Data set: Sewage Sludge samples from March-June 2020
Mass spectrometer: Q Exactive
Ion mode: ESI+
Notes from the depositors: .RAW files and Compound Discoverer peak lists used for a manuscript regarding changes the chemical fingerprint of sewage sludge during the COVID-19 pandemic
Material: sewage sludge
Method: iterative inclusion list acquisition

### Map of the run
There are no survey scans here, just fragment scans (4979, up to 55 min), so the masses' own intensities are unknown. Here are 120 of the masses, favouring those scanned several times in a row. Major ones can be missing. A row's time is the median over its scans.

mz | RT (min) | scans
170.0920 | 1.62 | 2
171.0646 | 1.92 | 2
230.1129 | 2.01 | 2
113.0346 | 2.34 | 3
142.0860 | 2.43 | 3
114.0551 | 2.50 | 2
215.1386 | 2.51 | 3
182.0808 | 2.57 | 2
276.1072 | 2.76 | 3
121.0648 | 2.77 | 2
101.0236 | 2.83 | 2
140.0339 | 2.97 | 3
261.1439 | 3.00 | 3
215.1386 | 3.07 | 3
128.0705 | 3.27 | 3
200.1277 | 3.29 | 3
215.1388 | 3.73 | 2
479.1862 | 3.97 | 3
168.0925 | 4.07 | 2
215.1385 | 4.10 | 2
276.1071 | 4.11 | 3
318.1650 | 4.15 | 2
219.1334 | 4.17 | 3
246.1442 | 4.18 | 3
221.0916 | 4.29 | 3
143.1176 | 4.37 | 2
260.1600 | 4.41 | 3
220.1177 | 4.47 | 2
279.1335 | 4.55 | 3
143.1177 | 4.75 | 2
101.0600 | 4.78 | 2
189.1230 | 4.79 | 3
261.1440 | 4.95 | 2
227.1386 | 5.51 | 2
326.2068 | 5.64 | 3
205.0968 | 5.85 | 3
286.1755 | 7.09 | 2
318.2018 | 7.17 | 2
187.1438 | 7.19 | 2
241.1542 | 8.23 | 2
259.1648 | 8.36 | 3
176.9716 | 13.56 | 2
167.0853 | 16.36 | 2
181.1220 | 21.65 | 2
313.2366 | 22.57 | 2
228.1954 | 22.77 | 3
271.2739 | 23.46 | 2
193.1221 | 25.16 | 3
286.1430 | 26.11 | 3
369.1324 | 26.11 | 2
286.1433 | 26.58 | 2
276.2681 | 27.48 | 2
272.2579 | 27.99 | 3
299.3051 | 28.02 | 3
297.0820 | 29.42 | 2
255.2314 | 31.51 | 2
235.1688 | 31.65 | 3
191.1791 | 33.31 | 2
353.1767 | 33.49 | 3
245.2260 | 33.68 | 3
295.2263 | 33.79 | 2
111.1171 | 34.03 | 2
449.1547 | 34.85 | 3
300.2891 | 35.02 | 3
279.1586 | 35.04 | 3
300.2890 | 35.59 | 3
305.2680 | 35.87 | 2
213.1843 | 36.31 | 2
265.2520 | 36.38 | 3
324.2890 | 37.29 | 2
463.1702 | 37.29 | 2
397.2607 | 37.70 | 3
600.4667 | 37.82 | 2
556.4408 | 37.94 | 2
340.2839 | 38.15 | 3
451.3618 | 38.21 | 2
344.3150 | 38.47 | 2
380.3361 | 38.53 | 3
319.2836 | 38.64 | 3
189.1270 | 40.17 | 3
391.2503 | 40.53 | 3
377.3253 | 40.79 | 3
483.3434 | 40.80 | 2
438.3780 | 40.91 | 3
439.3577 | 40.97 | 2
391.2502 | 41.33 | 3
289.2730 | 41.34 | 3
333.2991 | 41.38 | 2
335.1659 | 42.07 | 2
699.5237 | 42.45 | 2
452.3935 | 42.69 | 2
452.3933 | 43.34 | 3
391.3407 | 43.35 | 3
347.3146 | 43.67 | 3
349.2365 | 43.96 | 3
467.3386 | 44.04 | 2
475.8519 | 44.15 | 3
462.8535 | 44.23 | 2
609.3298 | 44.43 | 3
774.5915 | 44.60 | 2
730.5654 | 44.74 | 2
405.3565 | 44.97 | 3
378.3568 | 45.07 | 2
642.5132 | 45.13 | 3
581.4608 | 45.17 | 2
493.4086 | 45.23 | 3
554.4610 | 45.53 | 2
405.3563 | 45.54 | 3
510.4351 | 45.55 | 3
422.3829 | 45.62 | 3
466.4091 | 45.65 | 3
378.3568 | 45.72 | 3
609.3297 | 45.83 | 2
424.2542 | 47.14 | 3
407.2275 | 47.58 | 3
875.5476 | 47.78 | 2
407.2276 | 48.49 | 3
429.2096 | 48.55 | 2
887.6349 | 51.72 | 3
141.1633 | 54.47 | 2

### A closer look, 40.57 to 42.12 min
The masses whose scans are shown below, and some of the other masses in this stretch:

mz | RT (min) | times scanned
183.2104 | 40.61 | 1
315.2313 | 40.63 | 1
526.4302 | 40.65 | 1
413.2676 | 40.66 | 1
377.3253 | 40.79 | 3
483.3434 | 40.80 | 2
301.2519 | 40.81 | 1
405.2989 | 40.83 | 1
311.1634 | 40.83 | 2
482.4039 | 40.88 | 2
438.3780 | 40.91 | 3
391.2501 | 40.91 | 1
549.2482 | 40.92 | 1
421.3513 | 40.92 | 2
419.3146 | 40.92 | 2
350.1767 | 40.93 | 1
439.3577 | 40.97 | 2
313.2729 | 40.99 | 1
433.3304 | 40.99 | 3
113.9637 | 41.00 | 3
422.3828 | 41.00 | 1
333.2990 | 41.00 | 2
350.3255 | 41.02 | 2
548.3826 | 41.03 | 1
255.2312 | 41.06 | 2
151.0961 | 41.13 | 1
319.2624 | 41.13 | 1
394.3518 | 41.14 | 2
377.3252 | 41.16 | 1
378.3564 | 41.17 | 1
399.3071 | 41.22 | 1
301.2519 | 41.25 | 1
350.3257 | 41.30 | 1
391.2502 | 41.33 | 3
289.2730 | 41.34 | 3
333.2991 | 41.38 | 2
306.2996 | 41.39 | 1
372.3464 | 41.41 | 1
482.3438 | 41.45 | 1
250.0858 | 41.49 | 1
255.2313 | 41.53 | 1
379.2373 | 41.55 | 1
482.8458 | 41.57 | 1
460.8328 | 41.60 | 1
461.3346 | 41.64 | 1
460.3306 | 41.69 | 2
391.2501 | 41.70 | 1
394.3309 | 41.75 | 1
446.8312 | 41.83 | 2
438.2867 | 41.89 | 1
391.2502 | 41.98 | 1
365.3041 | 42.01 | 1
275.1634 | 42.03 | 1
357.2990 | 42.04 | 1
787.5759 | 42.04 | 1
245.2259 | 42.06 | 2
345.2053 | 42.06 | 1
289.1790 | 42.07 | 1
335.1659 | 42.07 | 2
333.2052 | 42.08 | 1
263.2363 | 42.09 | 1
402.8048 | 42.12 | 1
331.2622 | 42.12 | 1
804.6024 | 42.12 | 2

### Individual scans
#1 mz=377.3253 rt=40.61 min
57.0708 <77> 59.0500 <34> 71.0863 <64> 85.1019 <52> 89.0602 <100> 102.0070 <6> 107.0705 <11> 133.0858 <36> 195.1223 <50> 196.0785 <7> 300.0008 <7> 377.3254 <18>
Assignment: Tentatively 2-[2-[2-(2-tridecoxyethoxy)ethoxy]ethoxy]ethanol, CCCCCCCCCCCCCOCCOCCOCCOCCO or a related isomer (C21H44O5, [M+H]+). Likely class: Organooxygen compounds.
Annotated peaks:
- 377.3254: C21H45O5+ (precursor)
- 195.1223: C8H19O5+ (loss of C13H26)
- 107.0705: C4H11O3+
- 85.1019: C6H13+
- 71.0863: C5H11+
- 59.0500: C3H7O+
- 57.0708: C4H9+

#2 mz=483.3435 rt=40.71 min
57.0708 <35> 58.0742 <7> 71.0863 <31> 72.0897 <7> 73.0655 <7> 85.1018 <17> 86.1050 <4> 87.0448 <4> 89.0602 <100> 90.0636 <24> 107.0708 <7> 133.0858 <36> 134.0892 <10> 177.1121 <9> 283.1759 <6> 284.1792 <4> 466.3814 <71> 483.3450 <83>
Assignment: Likely formula C29H48O4 ([M+Na]+, ion C29H48NaO4+). Likely class: Benzene and substituted derivatives. Another ion of the same compound would help confirm this.
Annotated peaks:
- 483.3450: C29H48NaO4+ (precursor)
- 107.0708: C4H11O3+
- 85.1018: C6H13+
- 73.0655: C4H9O+
- 71.0863: C5H11+
- 57.0708: C4H9+

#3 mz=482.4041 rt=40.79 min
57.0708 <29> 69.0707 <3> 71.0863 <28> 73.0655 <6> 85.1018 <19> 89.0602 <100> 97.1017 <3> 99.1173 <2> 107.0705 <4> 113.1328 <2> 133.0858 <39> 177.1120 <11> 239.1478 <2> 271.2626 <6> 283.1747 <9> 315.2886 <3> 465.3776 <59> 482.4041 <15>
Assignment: Likely formula C25H52O7 ([M+NH4]+, ion C25H56NO7+). Likely class: Organooxygen compounds. This scan alone may not settle the call.
Annotated peaks:
- 482.4041: C25H56NO7+ (precursor)
- 107.0705: C4H11O3+
- 85.1018: C6H13+
- 73.0655: C4H9O+
- 71.0863: C5H11+
- 57.0708: C4H9+
Structure candidates for C25H52O7 [M+NH4]+, most likely first:
- CCCCCCCCCCCCCOCCOCCOCCOCCOCCOCCO, p=0.28
- CC(C)CCCCCCCCCCOCCOCCOCCOCCOCCOCCO, p=0.09
- other, p=0.63

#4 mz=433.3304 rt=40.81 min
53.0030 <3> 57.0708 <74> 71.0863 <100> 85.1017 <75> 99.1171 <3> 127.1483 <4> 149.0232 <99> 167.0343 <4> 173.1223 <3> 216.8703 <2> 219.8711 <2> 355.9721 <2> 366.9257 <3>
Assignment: Likely formula C27H44O4 ([M+H]+, ion C27H45O4+). Likely class: Benzene and substituted derivatives.
Annotated peaks:
- 149.0232: C8H5O3+
- 85.1017: C6H13+
- 71.0863: C5H11+
- 57.0708: C4H9+
Structure candidates for C27H44O4 [M+H]+, most likely first:
- CC(C)CCCCCCCOC(=O)c1ccccc1C(=O)OCCCCCCC(C)C, p=0.14
- 2-O-decyl 1-O-nonyl benzene-1,2-dicarboxylate, CCCCCCCCCCOC(=O)c1ccccc1C(=O)OCCCCCCCCC, p=0.09
- other, p=0.77

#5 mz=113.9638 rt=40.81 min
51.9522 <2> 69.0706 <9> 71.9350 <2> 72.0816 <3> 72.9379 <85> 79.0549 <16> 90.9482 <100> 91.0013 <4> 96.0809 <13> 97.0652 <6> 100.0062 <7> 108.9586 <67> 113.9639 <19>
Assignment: Reads as iron adduct ion (FeC2H4NO+).

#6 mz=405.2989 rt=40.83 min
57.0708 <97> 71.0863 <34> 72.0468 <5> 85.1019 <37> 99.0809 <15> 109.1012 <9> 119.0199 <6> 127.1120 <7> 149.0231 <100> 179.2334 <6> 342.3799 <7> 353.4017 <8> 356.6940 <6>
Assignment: Likely formula C25H40O4 ([M+H]+, ion C25H41O4+). Likely class: Benzene and substituted derivatives.
Annotated peaks:
- 149.0231: C8H5O3+
- 127.1120: C8H15O+
- 109.1012: C8H13+
- 99.0809: C6H11O+
- 85.1019: C6H13+
- 71.0863: C5H11+
- 57.0708: C4H9+
Structure candidates for C25H40O4 [M+H]+, most likely first:
- 1-O-heptyl 2-O-(8-methylnonyl) benzene-1,2-dicarboxylate, CCCCCCCOC(=O)c1ccccc1C(=O)OCCCCCCCC(C)C, p=0.20
- CC(C)CCCCCCCOC(=O)c1ccccc1C(=O)OCCCCC(C)C (in silico), p=0.10
- CC(C)CCCCCCOC(=O)c1ccccc1C(=O)OCCCCCC(C)C, p=0.05
- CCCCCCCCCCOC(=O)c1ccccc1C(=O)OC(C(C)C)C(C)C, p=0.04
- other, p=0.61

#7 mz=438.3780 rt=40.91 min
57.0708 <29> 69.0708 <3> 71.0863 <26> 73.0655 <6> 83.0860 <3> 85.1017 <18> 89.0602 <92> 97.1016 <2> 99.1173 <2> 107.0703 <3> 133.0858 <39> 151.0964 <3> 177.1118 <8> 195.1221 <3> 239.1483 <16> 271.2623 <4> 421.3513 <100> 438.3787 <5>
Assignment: Likely formula C23H48O6 ([M+NH4]+, ion C23H52NO6+).
Annotated peaks:
- 438.3787: C23H52NO6+ (precursor)
- 85.1017: C6H13+
- 73.0655: C4H9O+
- 71.0863: C5H11+
- 57.0708: C4H9+

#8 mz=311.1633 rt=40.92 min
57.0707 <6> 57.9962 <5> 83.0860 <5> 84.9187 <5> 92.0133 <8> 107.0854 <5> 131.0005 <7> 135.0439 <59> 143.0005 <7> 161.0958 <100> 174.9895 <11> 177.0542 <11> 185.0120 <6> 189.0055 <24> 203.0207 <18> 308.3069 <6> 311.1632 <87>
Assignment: C20H22O3, seen as [M+H]+; assigned to Avobenzone, COc1ccc(C(=O)CC(=O)c2ccc(C(C)(C)C)cc2)cc1. Likely class: Linear 1,3-diarylpropanoids.
Annotated peaks:
- 311.1632: C20H23O3+ (precursor)
- 177.0542: C10H9O3+ (*C(=O)CC(=O)c1ccc(OC)cc1)
- 161.0958: C11H13O+ (*C(=O)c1ccc(C(C)(C)C)cc1)
- 135.0439: C8H7O2+ methylenedioxybenzyl or methoxybenzoyl
- 107.0854: C8H11+
- 83.0860: C6H11+
- 57.0707: C4H9+ (*C(C)(C)C)
Structure candidates for C20H22O3 [M+H]+, most likely first:
- Avobenzone, COc1ccc(C(=O)CC(=O)c2ccc(C(C)(C)C)cc2)cc1, p=0.96
- other, p=0.04

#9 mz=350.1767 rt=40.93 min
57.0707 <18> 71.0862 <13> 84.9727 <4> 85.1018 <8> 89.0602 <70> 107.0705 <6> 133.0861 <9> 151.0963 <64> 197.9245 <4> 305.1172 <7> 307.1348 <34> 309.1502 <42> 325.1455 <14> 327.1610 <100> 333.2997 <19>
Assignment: Low-mass fragments fit 133.0861 C6H13O3+, 107.0705 C4H11O3+, 89.0602 C4H9O2+, 85.1018 C6H13+, 71.0862 C5H11+. Often a marker: 89.0602 (polyethylene glycol unit); isomers are possible.

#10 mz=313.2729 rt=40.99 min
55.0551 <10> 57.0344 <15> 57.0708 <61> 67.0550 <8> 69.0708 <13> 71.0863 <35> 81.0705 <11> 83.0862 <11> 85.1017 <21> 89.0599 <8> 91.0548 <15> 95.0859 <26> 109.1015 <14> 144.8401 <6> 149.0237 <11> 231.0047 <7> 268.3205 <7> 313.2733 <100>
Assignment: Probably MG 16:0, C19H38O4, as [M+H-H2O]+.
Annotated peaks:
- 313.2733: C19H37O3+ (precursor)
- 109.1015: C8H13+
- 95.0859: C7H11+
- 91.0548: C7H7+
- 85.1017: C6H13+
- 83.0862: C6H11+
- 81.0705: C6H9+
- 71.0863: C5H11+
- 69.0708: C5H9+
- 67.0550: C5H7+
- 57.0708: C4H9+
- 57.0344: C3H5O+
- 55.0551: C4H7+

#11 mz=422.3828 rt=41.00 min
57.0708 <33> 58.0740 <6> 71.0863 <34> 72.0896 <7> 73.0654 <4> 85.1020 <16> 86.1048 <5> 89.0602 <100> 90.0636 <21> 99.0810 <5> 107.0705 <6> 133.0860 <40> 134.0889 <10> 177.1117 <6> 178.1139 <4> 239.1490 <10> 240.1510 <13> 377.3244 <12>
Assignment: Tentatively 2-[2-[2-(2-pentadecoxyethoxy)ethoxy]ethoxy]ethanol, CCCCCCCCCCCCCCCOCCOCCOCCOCCO or a related isomer (C23H48O5, [M+NH4]+). Likely class: Organooxygen compounds.
Annotated peaks:
- 107.0705: C4H11O3+
- 99.0810: C6H11O+
- 85.1020: C6H13+
- 71.0863: C5H11+
- 57.0708: C4H9+

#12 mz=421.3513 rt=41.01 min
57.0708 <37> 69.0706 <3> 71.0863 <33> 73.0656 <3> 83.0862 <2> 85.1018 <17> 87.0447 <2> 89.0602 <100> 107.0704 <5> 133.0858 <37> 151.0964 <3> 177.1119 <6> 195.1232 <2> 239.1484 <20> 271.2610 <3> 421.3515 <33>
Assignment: Comes out with scan 7, and the two masses fit one molecule, C23H48O6, as [M+NH4]+ there and [M+H]+ here. The ion is then C23H49O6+.
Annotated peaks:
- 421.3515: C23H49O6+ (precursor)
- 107.0704: C4H11O3+
- 85.1018: C6H13+
- 71.0863: C5H11+
- 57.0708: C4H9+
Structure candidates for C23H48O6 [M+H]+, most likely first:
- 2-[2-[2-[2-(2-tridecoxyethoxy)ethoxy]ethoxy]ethoxy]ethanol, CCCCCCCCCCCCCOCCOCCOCCOCCOCCO, p=0.48
- other, p=0.52

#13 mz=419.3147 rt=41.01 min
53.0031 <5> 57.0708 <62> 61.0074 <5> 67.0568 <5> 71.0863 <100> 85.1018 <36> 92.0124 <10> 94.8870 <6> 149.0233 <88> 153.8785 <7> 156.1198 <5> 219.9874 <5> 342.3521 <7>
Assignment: Low-mass fragments fit 149.0233 C8H5O3+, 85.1018 C6H13+. Often a marker: 149.0233 (phthalate); isomers are possible.

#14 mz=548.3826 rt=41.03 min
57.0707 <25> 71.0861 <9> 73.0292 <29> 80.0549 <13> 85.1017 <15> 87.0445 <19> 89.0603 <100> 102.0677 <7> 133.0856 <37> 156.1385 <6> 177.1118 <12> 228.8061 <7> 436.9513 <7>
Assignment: Low-mass fragments fit 156.1385 C9H18NO+, 89.0603 C4H9O2+, 87.0445 C4H7O2+, 85.1017 C6H13+, 71.0861 C5H11+. Often a marker: 89.0603 (polyethylene glycol unit); isomers are possible.

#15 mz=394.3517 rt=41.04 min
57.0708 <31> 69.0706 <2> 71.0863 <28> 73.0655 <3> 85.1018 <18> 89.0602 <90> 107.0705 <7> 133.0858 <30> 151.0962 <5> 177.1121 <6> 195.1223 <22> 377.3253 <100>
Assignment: Likely formula C21H44O5 ([M+NH4]+, ion C21H48NO5+). Likely class: Organooxygen compounds.
Annotated peaks:
- 195.1223: C8H19O5+ (loss of C13H29N)
- 151.0962: C6H15O4+
- 107.0705: C4H11O3+
- 85.1018: C6H13+
- 71.0863: C5H11+
- 57.0708: C4H9+

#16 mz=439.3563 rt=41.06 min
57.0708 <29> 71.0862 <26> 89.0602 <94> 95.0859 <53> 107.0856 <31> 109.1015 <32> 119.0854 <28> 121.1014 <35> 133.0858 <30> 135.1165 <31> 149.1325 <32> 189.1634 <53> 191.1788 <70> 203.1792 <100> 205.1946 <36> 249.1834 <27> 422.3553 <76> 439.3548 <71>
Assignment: Low-mass fragments fit 149.1325 C11H17+, 133.0858 C6H13O3+, 121.1014 C9H13+, 119.0854 C9H11+, 109.1015 C8H13+, 107.0856 C8H11+, 95.0859 C7H11+, 89.0602 C4H9O2+. Often a marker: 133.0858 (polyethylene glycol unit), 89.0602 (polyethylene glycol unit); isomers are possible.

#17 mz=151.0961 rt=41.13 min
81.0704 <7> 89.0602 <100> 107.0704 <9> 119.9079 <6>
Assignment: The ion is C6H15O4+. Possibly formed in the source.
Annotated peaks:
- 107.0704: C4H11O3+ (loss of C2H4O)
- 89.0602: C4H9O2+ (loss of C2H6O2)

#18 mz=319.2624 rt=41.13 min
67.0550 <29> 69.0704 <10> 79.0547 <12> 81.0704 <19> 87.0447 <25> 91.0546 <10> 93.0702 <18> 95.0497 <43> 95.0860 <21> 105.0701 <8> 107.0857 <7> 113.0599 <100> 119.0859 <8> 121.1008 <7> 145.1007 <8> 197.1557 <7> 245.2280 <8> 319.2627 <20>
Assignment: The ion is C21H35O2+.
Annotated peaks:
- 319.2627: C21H35O2+ (precursor)
- 145.1007: C11H13+ (loss of C10H22O2)
- 121.1008: C9H13+ (loss of C12H22O2)
- 119.0859: C9H11+
- 113.0599: C6H9O2+
- 107.0857: C8H11+
- 105.0701: C8H9+
- 95.0860: C7H11+
- 95.0497: C6H7O+
- 93.0702: C7H9+
- 91.0546: C7H7+
- 87.0447: C4H7O2+
- 81.0704: C6H9+
- 79.0547: C6H7+
- 69.0704: C5H9+
- 67.0550: C5H7+

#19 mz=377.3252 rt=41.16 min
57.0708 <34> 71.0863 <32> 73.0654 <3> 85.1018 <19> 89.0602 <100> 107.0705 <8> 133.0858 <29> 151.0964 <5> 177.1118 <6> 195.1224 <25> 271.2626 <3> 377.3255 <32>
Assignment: Appears at about the same time as scan 15, and together they fit one molecule, C21H44O5, as [M+NH4]+ there and [M+H]+ here. Tentatively 2-[2-[2-(2-tridecoxyethoxy)ethoxy]ethoxy]ethanol, CCCCCCCCCCCCCOCCOCCOCCOCCO or a related isomer (C21H44O5, [M+H]+).
Annotated peaks:
- 377.3255: C21H45O5+ (precursor)
- 195.1224: C8H19O5+ (loss of C13H26)
- 151.0964: C6H15O4+
- 107.0705: C4H11O3+
- 85.1018: C6H13+
- 71.0863: C5H11+
- 57.0708: C4H9+

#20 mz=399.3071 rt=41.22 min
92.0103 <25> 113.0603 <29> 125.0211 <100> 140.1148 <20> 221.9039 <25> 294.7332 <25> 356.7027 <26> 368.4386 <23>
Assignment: Comes out with scan 19, and the two masses fit one molecule, C21H44O5, as [M+H]+ there and [M+Na]+ here. The ion is then C21H44NaO5+.
Annotated peaks:
- 113.0603: C6H9O2+

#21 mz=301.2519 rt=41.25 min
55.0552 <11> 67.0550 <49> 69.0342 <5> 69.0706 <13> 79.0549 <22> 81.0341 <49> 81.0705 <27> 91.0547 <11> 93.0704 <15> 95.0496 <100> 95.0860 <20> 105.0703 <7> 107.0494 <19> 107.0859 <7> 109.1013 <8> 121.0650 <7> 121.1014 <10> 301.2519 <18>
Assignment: The ion is C21H33O+.
Annotated peaks:
- 301.2519: C21H33O+ (precursor)
- 121.1014: C9H13+ (loss of C12H20O)
- 121.0650: C8H9O+ (loss of C13H24)
- 109.1013: C8H13+ (loss of C13H20O)
- 107.0859: C8H11+ (loss of C13H22O)
- 107.0494: C7H7O+ (loss of C14H26)
- 105.0703: C8H9+ (loss of C13H24O)
- 95.0860: C7H11+
- 95.0496: C6H7O+
- 93.0704: C7H9+
- 91.0547: C7H7+
- 81.0705: C6H9+
- 81.0341: C5H5O+
- 79.0549: C6H7+
- 69.0706: C5H9+
- 69.0342: C4H5O+
- 67.0550: C5H7+
- 55.0552: C4H7+
Structure candidates, most likely first:
- 2-[(1E,8Z,11Z)-heptadeca-1,8,11-trienyl]furan, CCCCCC=CCC=CCCCCCC=Cc1ccco1 as [M+H]+, p=0.44
- 1,4-Epoxy-16-hydroxyheneicos-1,3,12,14-tetraene, CCCCCC(O)C=CC=CCCCCCCCc1ccco1 as [M+H-H2O]+, p=0.09
- other, p=0.47

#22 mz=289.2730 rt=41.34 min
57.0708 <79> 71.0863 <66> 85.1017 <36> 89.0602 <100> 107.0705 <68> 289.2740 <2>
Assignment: Likely formula C17H36O3 ([M+H]+, ion C17H37O3+). Likely class: Organooxygen compounds.
Annotated peaks:
- 289.2740: C17H37O3+ (precursor)
- 107.0705: C4H11O3+ (loss of C13H26)
- 85.1017: C6H13+
- 71.0863: C5H11+
- 57.0708: C4H9+
Structure candidates for C17H36O3 [M+H]+, most likely first:
- 2-(2-tridecoxyethoxy)ethanol, CCCCCCCCCCCCCOCCOCCO, p=0.27
- other, p=0.73

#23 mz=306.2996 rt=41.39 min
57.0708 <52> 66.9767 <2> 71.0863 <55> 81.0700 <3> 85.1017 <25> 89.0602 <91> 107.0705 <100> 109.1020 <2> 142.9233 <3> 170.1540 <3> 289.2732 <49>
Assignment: Appears at about the same time as scan 22, and the two masses fit one molecule, C17H36O3, as [M+H]+ there and [M+NH4]+ here. The ion is then C17H40NO3+.
Annotated peaks:
- 107.0705: C4H11O3+ (loss of C13H29N)
- 85.1017: C6H13+
- 71.0863: C5H11+
- 57.0708: C4H9+
Structure candidates for C17H36O3 [M+NH4]+, most likely first:
- 2-(2-tridecoxyethoxy)ethanol, CCCCCCCCCCCCCOCCOCCO, p=0.16
- other, p=0.84

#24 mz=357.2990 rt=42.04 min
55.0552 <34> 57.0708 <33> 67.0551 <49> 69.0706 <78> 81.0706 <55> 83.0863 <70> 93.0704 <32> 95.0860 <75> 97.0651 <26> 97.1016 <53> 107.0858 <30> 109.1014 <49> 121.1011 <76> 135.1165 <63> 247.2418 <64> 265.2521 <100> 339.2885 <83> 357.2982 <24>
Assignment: The ion is C21H41O4+. Likely class: Glycerolipids.
Annotated peaks:
- 357.2982: C21H41O4+ (precursor)
- 247.2418: C18H31+
- 135.1165: C10H15+
- 121.1011: C9H13+
- 109.1014: C8H13+
- 107.0858: C8H11+
- 97.1016: C7H13+
- 97.0651: C6H9O+
- 95.0860: C7H11+
- 93.0704: C7H9+
- 83.0863: C6H11+
- 81.0706: C6H9+
- 69.0706: C5H9+
- 67.0551: C5H7+
- 57.0708: C4H9+
- 55.0552: C4H7+

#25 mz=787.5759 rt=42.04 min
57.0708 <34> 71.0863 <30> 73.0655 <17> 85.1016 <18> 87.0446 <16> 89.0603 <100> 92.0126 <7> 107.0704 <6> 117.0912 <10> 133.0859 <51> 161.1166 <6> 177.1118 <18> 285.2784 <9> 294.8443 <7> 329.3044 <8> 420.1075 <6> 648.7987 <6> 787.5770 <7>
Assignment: Tentatively CCCCCCCCCCCCCCOCCOCCOCCOCCOCCOCCOCCOCCOCCOCCOCCOCCOCCO or a related isomer (C40H82O14, [M+H]+).
Annotated peaks:
- 787.5770: C40H83O14+ (precursor)
- 177.1118: C8H17O4+
- 133.0859: C6H13O3+
- 117.0912: C6H13O2+
- 107.0704: C4H11O3+
- 89.0603: C4H9O2+
- 87.0446: C4H7O2+
- 85.1016: C6H13+
- 73.0655: C4H9O+
- 71.0863: C5H11+
- 57.0708: C4H9+
Structure candidates for C40H82O14 [M+H]+, most likely first:
- CCCCCCCCCCCCCCOCCOCCOCCOCCOCCOCCOCCOCCOCCOCCOCCOCCOCCO, p=0.41
- other, p=0.59

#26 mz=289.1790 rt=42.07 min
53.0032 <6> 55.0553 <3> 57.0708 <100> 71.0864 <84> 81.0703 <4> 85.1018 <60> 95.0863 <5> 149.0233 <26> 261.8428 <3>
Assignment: Best ion formula, uncertain: C18H25O3+. This scan alone may not settle the call.
Annotated peaks:
- 149.0233: C8H5O3+ (loss of C10H20)
- 95.0863: C7H11+ (loss of C11H14O3)
- 85.1018: C6H13+
- 81.0703: C6H9+
- 71.0864: C5H11+
- 57.0708: C4H9+
- 53.0032: C3HO+

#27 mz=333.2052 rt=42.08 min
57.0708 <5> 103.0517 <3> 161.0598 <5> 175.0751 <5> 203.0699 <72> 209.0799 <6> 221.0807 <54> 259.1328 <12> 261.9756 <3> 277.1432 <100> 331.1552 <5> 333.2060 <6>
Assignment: [M+H]+ of C20H28O4; best candidate, uncertain: 4-Deoxycohumulone, CC(C)=CCc1c(O)c(CC=C(C)C)c(O)c(C(=O)C(C)C)c1O.
Annotated peaks:
- 333.2060: C20H29O4+ (precursor)
- 277.1432: C16H21O4+ (loss of C4H8)
- 259.1328: C16H19O3+ (loss of C4H10O)
- 221.0807: C12H13O4+ (loss of C8H16)
- 203.0699: C12H11O3+ (loss of C8H18O)
- 175.0751: C11H11O2+ (loss of C9H18O2)
- 161.0598: C10H9O2+ (loss of C10H20O2)
- 57.0708: C4H9+
Structure candidates for C20H28O4 [M+H]+, most likely first:
- 4-Deoxycohumulone, CC(C)=CCc1c(O)c(CC=C(C)C)c(O)c(C(=O)C(C)C)c1O, p=0.51
- other, p=0.49

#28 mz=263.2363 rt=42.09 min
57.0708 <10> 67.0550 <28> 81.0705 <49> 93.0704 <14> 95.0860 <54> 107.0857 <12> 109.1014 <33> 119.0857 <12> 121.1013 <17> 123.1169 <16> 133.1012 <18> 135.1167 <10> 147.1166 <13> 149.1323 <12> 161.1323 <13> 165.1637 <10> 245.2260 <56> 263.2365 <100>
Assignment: The ion is C18H31O+. Likely class: Fatty Acyls.
Annotated peaks:
- 263.2365: C18H31O+ (precursor)
- 245.2260: C18H29+ (loss of H2O)
- 165.1637: C12H21+ (loss of C6H10O)
- 161.1323: C12H17+ (loss of C6H14O)
- 149.1323: C11H17+ (loss of C7H14O)
- 147.1166: C11H15+ (loss of C7H16O)
- 135.1167: C10H15+ (loss of C8H16O)
- 133.1012: C10H13+ (loss of C8H18O)
- 123.1169: C9H15+ (loss of C9H16O)
- 121.1013: C9H13+ (loss of C9H18O)
- 119.0857: C9H11+ (loss of C9H20O)
- 109.1014: C8H13+ (loss of C10H18O)
- 107.0857: C8H11+ (loss of C10H20O)
- 95.0860: C7H11+ (loss of C11H20O)
- 93.0704: C7H9+ (loss of C11H22O)
- 81.0705: C6H9+ (loss of C12H22O)
- 67.0550: C5H7+ (loss of C13H24O)
- 57.0708: C4H9+

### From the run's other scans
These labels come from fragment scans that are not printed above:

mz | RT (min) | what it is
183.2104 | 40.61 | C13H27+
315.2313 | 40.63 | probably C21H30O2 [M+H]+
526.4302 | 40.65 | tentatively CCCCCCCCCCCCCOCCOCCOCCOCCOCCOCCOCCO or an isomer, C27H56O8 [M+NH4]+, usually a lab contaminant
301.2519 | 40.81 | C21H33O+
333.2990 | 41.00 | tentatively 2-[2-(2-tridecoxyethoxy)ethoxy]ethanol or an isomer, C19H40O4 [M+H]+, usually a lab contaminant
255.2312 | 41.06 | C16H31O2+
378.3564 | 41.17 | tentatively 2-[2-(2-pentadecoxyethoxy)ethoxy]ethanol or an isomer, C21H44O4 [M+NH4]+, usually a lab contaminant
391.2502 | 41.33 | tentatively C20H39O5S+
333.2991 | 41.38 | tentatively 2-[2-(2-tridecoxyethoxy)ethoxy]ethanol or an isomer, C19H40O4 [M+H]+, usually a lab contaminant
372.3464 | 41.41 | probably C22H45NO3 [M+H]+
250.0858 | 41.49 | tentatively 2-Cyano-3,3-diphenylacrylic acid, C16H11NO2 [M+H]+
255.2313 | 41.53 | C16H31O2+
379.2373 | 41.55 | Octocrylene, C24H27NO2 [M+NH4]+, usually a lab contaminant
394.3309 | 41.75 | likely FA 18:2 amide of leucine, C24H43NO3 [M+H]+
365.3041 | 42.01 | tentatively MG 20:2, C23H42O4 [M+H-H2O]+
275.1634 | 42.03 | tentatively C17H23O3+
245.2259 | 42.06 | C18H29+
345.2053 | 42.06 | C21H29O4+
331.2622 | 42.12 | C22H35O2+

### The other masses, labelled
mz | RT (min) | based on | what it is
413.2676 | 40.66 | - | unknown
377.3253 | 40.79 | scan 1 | tentatively 2-[2-[2-(2-tridecoxyethoxy)ethoxy]ethoxy]ethanol or an isomer, C21H44O5 [M+H]+, usually a lab contaminant
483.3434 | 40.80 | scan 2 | probably C29H48O4 [M+Na]+
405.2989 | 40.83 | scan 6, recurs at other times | probably C25H40O4 [M+H]+ (perhaps background, or a peak's tail)
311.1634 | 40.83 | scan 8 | Avobenzone, C20H22O3 [M+H]+
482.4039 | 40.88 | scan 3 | probably C25H52O7 [M+NH4]+, in a PEG-type series, so probably a contaminant
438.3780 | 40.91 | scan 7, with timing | probably [M+NH4]+ of the molecule that gives 421.3513 (C23H48O6), in a PEG-type series, so probably a contaminant
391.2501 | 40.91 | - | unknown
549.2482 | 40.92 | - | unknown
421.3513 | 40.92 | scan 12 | probably C23H48O6 [M+H]+, in a PEG-type series, so probably a contaminant
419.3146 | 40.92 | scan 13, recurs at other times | unknown (perhaps background, or a peak's tail)
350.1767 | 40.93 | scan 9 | unknown
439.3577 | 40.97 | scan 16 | unknown
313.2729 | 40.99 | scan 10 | likely MG 16:0, C19H38O4 [M+H-H2O]+
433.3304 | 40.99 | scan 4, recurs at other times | probably C27H44O4 [M+H]+ (perhaps background, or a peak's tail)
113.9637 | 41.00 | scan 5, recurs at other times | probably an iron adduct ion (perhaps background, or a peak's tail)
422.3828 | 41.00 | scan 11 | tentatively 2-[2-[2-(2-pentadecoxyethoxy)ethoxy]ethoxy]ethanol or an isomer, C23H48O5 [M+NH4]+, usually a lab contaminant
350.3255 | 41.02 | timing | probably [M+NH4]+ of the molecule that gives 333.2990 (tentatively 2-[2-(2-tridecoxyethoxy)ethoxy]ethanol or an isomer), usually a lab contaminant
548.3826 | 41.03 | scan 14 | unknown
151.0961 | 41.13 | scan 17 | C6H15O4+
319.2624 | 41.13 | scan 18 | C21H35O2+
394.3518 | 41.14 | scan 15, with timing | probably [M+NH4]+ of the molecule that gives 377.3252 (C21H44O5), usually a lab contaminant
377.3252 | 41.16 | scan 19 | tentatively 2-[2-[2-(2-tridecoxyethoxy)ethoxy]ethoxy]ethanol or an isomer, C21H44O5 [M+H]+, usually a lab contaminant
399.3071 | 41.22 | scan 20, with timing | probably [M+Na]+ of the molecule that gives 377.3252 (C21H44O5), usually a lab contaminant
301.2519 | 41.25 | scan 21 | C21H33O+
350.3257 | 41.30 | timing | probably [M+NH4]+ of the molecule that gives 333.2991 (tentatively 2-[2-(2-tridecoxyethoxy)ethoxy]ethanol or an isomer), usually a lab contaminant
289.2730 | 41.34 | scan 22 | probably C17H36O3 [M+H]+, in a PEG-type series, so probably a contaminant
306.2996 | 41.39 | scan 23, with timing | probably [M+NH4]+ of the molecule that gives 289.2730 (C17H36O3), in a PEG-type series, so probably a contaminant
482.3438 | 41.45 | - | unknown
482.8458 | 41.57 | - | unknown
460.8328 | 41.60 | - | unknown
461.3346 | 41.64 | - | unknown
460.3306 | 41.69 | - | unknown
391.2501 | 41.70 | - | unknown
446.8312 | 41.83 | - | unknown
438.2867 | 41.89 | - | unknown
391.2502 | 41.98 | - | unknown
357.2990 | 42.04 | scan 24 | C21H41O4+
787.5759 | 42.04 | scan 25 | tentatively CCCCCCCCCCCCCCOCCOCCOCCOCCOCCOCCOCCOCCOCCOCCOCCOCCOCCO or an isomer, C40H82O14 [M+H]+, usually a lab contaminant
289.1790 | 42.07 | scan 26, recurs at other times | tentatively C18H25O3+ (perhaps background, or a peak's tail)
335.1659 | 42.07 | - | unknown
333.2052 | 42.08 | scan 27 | tentatively 4-Deoxycohumulone, C20H28O4 [M+H]+
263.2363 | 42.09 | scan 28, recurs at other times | C18H31O+ (perhaps background, or a peak's tail)
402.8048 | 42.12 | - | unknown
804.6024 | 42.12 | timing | probably [M+NH4]+ of the molecule that gives 787.5759 (C40H82O14), usually a lab contaminant

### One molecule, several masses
- At 40.92 min, 2 masses probably come from one molecule, C23H48O6, in a PEG-type series, so probably a contaminant: 421.3513 [M+H]+ and 438.3780 [M+NH4]+.
- At 41.00 min, 2 masses probably come from one molecule, tentatively 2-[2-(2-tridecoxyethoxy)ethoxy]ethanol or an isomer (C19H40O4), usually a lab contaminant: 333.2990 [M+H]+ and 350.3255 [M+NH4]+.
- At 41.16 min, 3 masses probably come from one molecule, tentatively 2-[2-[2-(2-tridecoxyethoxy)ethoxy]ethoxy]ethanol or an isomer (C21H44O5), usually a lab contaminant: 377.3252 [M+H]+, 399.3071 [M+Na]+ and 394.3518 [M+NH4]+.
- At 41.34 min, 2 masses probably come from one molecule, C17H36O3, in a PEG-type series, so probably a contaminant: 289.2730 [M+H]+ and 306.2996 [M+NH4]+.
- At 41.38 min, 2 masses probably come from one molecule, tentatively 2-[2-(2-tridecoxyethoxy)ethoxy]ethanol or an isomer (C19H40O4), usually a lab contaminant: 333.2991 [M+H]+ and 350.3257 [M+NH4]+.
- At 42.04 min, 2 masses probably come from one molecule, tentatively CCCCCCCCCCCCCCOCCOCCOCCOCCOCCOCCOCCOCCOCCOCCOCCOCCOCCO or an isomer (C40H82O14), usually a lab contaminant: 787.5759 [M+H]+ and 804.6024 [M+NH4]+.